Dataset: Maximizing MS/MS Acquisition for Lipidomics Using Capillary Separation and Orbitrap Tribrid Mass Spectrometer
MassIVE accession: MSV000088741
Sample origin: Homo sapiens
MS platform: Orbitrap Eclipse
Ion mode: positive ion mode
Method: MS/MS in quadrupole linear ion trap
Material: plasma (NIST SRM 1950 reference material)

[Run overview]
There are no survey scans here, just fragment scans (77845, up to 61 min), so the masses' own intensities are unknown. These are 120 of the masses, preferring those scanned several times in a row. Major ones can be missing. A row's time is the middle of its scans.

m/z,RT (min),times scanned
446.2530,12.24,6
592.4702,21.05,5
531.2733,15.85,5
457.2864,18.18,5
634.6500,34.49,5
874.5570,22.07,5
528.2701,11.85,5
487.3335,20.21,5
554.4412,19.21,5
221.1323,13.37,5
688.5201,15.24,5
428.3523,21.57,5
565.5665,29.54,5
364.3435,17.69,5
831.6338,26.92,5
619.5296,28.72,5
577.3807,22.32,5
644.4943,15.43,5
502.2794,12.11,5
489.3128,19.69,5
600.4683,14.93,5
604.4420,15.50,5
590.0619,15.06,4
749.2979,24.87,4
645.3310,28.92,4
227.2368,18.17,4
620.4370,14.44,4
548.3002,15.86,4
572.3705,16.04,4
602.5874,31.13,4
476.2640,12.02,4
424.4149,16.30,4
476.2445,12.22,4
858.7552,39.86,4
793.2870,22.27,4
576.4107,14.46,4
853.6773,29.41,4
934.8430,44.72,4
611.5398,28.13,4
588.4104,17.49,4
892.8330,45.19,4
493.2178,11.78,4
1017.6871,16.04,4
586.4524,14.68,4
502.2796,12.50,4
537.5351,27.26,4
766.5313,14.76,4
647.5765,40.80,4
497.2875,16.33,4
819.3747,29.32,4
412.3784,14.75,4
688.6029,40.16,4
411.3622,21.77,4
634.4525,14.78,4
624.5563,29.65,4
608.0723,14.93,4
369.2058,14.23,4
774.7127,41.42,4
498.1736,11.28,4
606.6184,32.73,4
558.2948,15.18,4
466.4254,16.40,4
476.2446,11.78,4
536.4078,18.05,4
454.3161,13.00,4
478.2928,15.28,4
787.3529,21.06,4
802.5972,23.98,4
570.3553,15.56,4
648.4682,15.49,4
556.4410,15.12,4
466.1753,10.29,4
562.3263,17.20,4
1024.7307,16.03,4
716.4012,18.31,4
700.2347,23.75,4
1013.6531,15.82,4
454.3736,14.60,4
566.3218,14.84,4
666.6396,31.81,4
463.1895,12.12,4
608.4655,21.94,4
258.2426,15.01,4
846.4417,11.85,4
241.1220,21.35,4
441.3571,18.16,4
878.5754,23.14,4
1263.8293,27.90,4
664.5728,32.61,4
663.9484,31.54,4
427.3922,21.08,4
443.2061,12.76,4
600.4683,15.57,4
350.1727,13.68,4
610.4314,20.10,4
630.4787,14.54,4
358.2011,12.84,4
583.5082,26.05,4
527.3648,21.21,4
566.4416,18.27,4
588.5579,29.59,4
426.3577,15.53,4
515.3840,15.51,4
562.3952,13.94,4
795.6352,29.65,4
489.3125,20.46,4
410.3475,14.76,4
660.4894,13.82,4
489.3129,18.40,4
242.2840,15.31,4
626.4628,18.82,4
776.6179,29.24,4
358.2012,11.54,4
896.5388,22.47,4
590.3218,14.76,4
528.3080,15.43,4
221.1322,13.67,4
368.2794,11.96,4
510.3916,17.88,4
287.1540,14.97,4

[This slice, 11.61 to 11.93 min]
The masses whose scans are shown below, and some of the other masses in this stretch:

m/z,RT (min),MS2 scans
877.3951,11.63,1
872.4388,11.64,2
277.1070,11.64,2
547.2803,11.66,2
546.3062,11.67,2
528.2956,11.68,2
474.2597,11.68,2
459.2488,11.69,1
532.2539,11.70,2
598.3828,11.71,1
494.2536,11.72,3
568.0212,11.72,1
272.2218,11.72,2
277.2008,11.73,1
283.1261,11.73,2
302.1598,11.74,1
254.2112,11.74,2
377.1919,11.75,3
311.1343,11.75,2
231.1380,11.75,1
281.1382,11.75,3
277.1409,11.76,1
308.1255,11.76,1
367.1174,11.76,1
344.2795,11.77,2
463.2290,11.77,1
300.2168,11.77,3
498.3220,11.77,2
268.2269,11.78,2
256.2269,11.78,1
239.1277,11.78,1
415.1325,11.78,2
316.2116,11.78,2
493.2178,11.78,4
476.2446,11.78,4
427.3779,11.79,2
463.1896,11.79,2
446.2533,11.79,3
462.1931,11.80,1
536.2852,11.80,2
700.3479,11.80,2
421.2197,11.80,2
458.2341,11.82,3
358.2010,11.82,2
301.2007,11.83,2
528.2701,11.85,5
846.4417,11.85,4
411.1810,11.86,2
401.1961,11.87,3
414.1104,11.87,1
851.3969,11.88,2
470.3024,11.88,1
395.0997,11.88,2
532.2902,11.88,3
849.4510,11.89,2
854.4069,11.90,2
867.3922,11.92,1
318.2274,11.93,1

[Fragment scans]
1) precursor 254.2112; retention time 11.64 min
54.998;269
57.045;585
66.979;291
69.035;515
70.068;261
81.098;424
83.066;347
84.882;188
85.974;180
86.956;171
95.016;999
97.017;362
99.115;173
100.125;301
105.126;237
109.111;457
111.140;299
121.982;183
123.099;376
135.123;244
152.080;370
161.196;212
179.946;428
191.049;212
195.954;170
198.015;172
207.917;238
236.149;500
Best ion formula, uncertain: C15H28NO2+. Some main peaks are unassigned, so the spectrum may be mixed.

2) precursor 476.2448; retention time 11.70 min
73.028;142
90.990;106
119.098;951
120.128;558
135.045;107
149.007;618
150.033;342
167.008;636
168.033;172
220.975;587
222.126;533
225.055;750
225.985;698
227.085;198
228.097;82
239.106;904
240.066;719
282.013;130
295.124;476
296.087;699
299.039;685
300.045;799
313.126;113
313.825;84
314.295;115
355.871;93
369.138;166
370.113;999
Likely siloxane background ion. This scan alone may not settle the call. Estimated probability 0.93.

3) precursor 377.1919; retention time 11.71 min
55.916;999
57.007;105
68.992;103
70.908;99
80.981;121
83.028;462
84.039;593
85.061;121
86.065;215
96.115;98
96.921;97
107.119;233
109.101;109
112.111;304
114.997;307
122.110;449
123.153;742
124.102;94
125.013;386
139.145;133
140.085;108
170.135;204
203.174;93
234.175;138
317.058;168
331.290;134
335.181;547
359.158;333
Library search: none. No confident formula. Precursor loses C2H2O to 335.181.

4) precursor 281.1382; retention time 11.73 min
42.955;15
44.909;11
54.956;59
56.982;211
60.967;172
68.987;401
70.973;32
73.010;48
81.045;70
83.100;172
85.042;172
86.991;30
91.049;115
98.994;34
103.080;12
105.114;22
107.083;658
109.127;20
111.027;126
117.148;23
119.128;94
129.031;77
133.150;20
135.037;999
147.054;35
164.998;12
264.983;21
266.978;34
Composition C15H21O5+; not identified further. This scan alone may not settle the call. Some main peaks are unassigned, so the spectrum may be mixed.

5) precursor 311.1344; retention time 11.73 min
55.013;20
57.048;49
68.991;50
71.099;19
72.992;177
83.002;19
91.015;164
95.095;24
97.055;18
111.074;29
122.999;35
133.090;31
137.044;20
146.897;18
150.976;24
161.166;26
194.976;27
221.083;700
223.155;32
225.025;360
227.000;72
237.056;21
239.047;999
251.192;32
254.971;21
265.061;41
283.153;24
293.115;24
Likely siloxane background ion. This scan alone may not settle the call. Estimated probability 0.93.

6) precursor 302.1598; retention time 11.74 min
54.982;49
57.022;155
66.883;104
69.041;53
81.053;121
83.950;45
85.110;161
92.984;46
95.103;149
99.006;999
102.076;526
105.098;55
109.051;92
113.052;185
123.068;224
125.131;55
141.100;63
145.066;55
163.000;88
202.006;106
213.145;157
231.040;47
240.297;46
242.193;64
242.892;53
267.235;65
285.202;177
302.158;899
Composition C14H24NO6+; not identified further. This scan alone may not settle the call. Some main peaks are unassigned, so the spectrum may be mixed.

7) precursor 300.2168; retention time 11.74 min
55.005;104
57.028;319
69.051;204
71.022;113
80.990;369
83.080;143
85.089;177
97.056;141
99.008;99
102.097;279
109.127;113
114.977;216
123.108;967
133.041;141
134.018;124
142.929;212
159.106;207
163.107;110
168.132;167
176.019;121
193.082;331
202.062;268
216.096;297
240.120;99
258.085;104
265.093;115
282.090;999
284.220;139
Best ion formula, uncertain: C16H30NO4+. Some main peaks are unassigned, so the spectrum may be mixed.

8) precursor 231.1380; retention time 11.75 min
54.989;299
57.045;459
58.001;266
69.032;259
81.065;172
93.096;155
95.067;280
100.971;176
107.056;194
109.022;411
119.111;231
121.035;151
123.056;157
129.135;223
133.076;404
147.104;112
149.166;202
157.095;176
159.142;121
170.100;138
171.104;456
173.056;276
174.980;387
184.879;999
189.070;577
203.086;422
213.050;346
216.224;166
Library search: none. No confident formula.

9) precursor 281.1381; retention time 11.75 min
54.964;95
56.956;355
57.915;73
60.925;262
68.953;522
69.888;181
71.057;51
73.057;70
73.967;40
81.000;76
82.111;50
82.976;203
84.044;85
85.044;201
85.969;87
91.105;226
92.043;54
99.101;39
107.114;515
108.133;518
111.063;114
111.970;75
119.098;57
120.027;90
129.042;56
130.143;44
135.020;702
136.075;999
Composition C15H21O5+; not identified further. This scan alone may not settle the call. Some main peaks are unassigned, so the spectrum may be mixed.

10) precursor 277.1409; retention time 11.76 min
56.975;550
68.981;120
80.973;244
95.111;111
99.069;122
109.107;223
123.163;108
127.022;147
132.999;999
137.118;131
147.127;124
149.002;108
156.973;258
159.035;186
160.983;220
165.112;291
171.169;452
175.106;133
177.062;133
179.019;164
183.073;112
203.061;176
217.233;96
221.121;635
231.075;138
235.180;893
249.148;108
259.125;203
Best ion formula, uncertain: C14H22NaO4+. This ion alone may not settle the call. Some main peaks are unassigned, so the spectrum may be mixed.

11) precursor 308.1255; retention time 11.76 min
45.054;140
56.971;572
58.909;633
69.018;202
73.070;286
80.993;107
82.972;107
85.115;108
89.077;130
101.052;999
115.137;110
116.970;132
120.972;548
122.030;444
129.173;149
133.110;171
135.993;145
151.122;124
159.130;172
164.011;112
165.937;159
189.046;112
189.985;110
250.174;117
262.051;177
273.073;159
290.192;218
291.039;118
Composition C17H19NNaO3+; not identified further. This ion alone may not settle the call. Some main peaks are unassigned, so the spectrum may be mixed.

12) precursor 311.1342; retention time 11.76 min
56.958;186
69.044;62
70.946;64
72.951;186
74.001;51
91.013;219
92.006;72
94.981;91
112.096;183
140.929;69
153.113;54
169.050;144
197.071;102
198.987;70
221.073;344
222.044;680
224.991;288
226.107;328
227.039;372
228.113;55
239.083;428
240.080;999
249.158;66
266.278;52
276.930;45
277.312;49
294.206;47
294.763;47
Likely siloxane background ion. This scan alone may not settle the call. Estimated probability 0.93.

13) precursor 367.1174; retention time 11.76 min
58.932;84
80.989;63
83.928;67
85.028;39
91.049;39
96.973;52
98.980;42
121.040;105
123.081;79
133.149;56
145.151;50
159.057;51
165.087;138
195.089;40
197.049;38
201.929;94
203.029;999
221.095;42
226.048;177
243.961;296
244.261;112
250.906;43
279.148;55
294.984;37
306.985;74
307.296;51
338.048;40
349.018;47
Best ion formula, uncertain: C21H19O6+. Some main peaks are unassigned, so the spectrum may be mixed.

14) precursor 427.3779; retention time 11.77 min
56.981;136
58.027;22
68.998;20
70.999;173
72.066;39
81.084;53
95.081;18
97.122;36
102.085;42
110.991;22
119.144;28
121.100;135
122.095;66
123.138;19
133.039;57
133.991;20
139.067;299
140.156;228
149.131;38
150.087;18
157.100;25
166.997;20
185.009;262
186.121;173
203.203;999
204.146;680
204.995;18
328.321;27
Composition C26H51O4+; not identified further. This scan alone may not settle the call. Some main peaks are unassigned, so the spectrum may be mixed.

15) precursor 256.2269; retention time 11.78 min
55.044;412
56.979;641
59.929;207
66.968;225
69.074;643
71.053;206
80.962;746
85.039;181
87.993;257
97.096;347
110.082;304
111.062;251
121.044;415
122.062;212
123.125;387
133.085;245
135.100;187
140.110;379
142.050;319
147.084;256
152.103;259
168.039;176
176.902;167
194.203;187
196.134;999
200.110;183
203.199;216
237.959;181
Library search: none. No confident formula.

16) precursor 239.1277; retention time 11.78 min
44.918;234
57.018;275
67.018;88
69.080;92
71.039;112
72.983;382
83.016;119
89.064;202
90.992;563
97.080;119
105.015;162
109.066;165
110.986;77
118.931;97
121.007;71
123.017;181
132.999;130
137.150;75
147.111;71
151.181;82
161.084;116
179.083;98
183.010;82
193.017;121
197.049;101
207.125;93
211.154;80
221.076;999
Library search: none. No confident formula.

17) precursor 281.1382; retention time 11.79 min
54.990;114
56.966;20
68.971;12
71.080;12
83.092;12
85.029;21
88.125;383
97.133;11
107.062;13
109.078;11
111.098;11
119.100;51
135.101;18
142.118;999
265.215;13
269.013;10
Composition C15H21O5+; not identified further. This scan alone may not settle the call. Some main peaks are unassigned, so the spectrum may be mixed.

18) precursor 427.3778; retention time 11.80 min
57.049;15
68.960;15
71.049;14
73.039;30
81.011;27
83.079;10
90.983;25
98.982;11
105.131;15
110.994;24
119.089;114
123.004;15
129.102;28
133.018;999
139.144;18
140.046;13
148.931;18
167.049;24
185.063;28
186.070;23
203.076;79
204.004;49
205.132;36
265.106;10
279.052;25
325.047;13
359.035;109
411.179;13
Composition C26H51O4+; not identified further. This scan alone may not settle the call. Some main peaks are unassigned, so the spectrum may be mixed.

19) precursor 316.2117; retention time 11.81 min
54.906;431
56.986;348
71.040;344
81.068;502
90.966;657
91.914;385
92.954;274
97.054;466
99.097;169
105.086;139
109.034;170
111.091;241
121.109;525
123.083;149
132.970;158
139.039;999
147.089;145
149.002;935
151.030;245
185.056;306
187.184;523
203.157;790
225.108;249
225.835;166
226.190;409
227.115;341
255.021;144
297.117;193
Best ion formula, uncertain: C16H30NO5+. Some main peaks are unassigned, so the spectrum may be mixed.

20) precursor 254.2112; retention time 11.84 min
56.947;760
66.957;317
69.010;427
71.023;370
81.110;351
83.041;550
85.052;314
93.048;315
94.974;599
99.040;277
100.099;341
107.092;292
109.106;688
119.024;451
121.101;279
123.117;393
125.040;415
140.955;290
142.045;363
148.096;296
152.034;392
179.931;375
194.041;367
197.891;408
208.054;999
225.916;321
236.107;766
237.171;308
Best ion formula, uncertain: C15H28NO2+. This scan alone may not settle the call.

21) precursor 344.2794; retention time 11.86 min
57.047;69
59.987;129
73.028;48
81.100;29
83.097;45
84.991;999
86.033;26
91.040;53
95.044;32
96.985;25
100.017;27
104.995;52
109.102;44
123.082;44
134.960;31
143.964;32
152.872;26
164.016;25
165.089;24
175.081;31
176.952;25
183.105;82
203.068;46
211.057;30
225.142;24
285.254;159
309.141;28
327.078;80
Best ion formula, uncertain: C19H38NO4+. Estimated probability 0.80.
Peaks:
73.028 = C3H5O2+
84.991 = C3HO3+

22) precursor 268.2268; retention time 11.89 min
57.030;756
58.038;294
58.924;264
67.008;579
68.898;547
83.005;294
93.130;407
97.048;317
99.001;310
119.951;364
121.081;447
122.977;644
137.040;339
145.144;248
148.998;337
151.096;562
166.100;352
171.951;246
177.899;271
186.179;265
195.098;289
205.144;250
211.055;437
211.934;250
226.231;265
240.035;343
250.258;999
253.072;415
Best ion formula, uncertain: C16H30NO2+.

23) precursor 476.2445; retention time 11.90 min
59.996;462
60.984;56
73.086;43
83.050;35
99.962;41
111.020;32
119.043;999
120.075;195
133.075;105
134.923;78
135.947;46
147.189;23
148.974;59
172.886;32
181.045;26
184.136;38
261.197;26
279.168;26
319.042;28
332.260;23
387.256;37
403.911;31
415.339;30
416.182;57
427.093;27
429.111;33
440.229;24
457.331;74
Likely siloxane background ion. This scan alone may not settle the call. Estimated probability 0.93.

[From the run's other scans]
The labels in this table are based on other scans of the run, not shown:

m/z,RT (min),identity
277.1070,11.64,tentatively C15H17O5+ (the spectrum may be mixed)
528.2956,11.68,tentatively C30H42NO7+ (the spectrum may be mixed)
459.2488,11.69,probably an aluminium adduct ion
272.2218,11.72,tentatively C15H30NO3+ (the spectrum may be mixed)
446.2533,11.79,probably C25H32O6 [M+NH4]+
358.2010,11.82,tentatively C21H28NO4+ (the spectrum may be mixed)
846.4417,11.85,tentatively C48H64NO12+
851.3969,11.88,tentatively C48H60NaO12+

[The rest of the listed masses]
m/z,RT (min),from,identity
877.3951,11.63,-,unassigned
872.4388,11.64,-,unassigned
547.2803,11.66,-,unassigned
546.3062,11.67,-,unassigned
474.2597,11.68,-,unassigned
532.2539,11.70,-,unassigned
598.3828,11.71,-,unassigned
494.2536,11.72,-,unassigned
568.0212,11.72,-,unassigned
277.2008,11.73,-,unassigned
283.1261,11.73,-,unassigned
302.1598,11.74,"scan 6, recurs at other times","probably C14H24NO6+ (the spectrum may be mixed) (perhaps background, or a peak's tail)"
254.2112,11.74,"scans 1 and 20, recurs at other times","tentatively C15H28NO2+ (the spectrum may be mixed) (perhaps background, or a peak's tail)"
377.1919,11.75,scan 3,unassigned
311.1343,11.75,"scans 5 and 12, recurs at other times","probably a siloxane background ion (perhaps background, or a peak's tail)"
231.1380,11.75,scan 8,unassigned
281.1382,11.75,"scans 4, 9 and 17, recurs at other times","probably C15H21O5+ (the spectrum may be mixed) (perhaps background, or a peak's tail)"
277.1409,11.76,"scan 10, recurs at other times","tentatively C14H22NaO4+ (the spectrum may be mixed) (perhaps background, or a peak's tail)"
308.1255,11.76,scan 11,probably C17H19NNaO3+ (the spectrum may be mixed)
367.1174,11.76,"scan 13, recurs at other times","tentatively C21H19O6+ (the spectrum may be mixed) (perhaps background, or a peak's tail)"
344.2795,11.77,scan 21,tentatively C19H38NO4+
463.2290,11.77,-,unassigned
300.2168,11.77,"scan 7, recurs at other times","tentatively C16H30NO4+ (the spectrum may be mixed) (perhaps background, or a peak's tail)"
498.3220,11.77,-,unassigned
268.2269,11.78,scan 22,tentatively C16H30NO2+
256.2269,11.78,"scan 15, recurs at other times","unassigned (perhaps background, or a peak's tail)"
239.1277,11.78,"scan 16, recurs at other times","unassigned (perhaps background, or a peak's tail)"
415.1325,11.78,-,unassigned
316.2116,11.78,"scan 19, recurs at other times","tentatively C16H30NO5+ (the spectrum may be mixed) (perhaps background, or a peak's tail)"
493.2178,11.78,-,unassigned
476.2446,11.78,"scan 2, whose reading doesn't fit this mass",unassigned
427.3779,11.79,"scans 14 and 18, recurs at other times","probably C26H51O4+ (the spectrum may be mixed) (perhaps background, or a peak's tail)"
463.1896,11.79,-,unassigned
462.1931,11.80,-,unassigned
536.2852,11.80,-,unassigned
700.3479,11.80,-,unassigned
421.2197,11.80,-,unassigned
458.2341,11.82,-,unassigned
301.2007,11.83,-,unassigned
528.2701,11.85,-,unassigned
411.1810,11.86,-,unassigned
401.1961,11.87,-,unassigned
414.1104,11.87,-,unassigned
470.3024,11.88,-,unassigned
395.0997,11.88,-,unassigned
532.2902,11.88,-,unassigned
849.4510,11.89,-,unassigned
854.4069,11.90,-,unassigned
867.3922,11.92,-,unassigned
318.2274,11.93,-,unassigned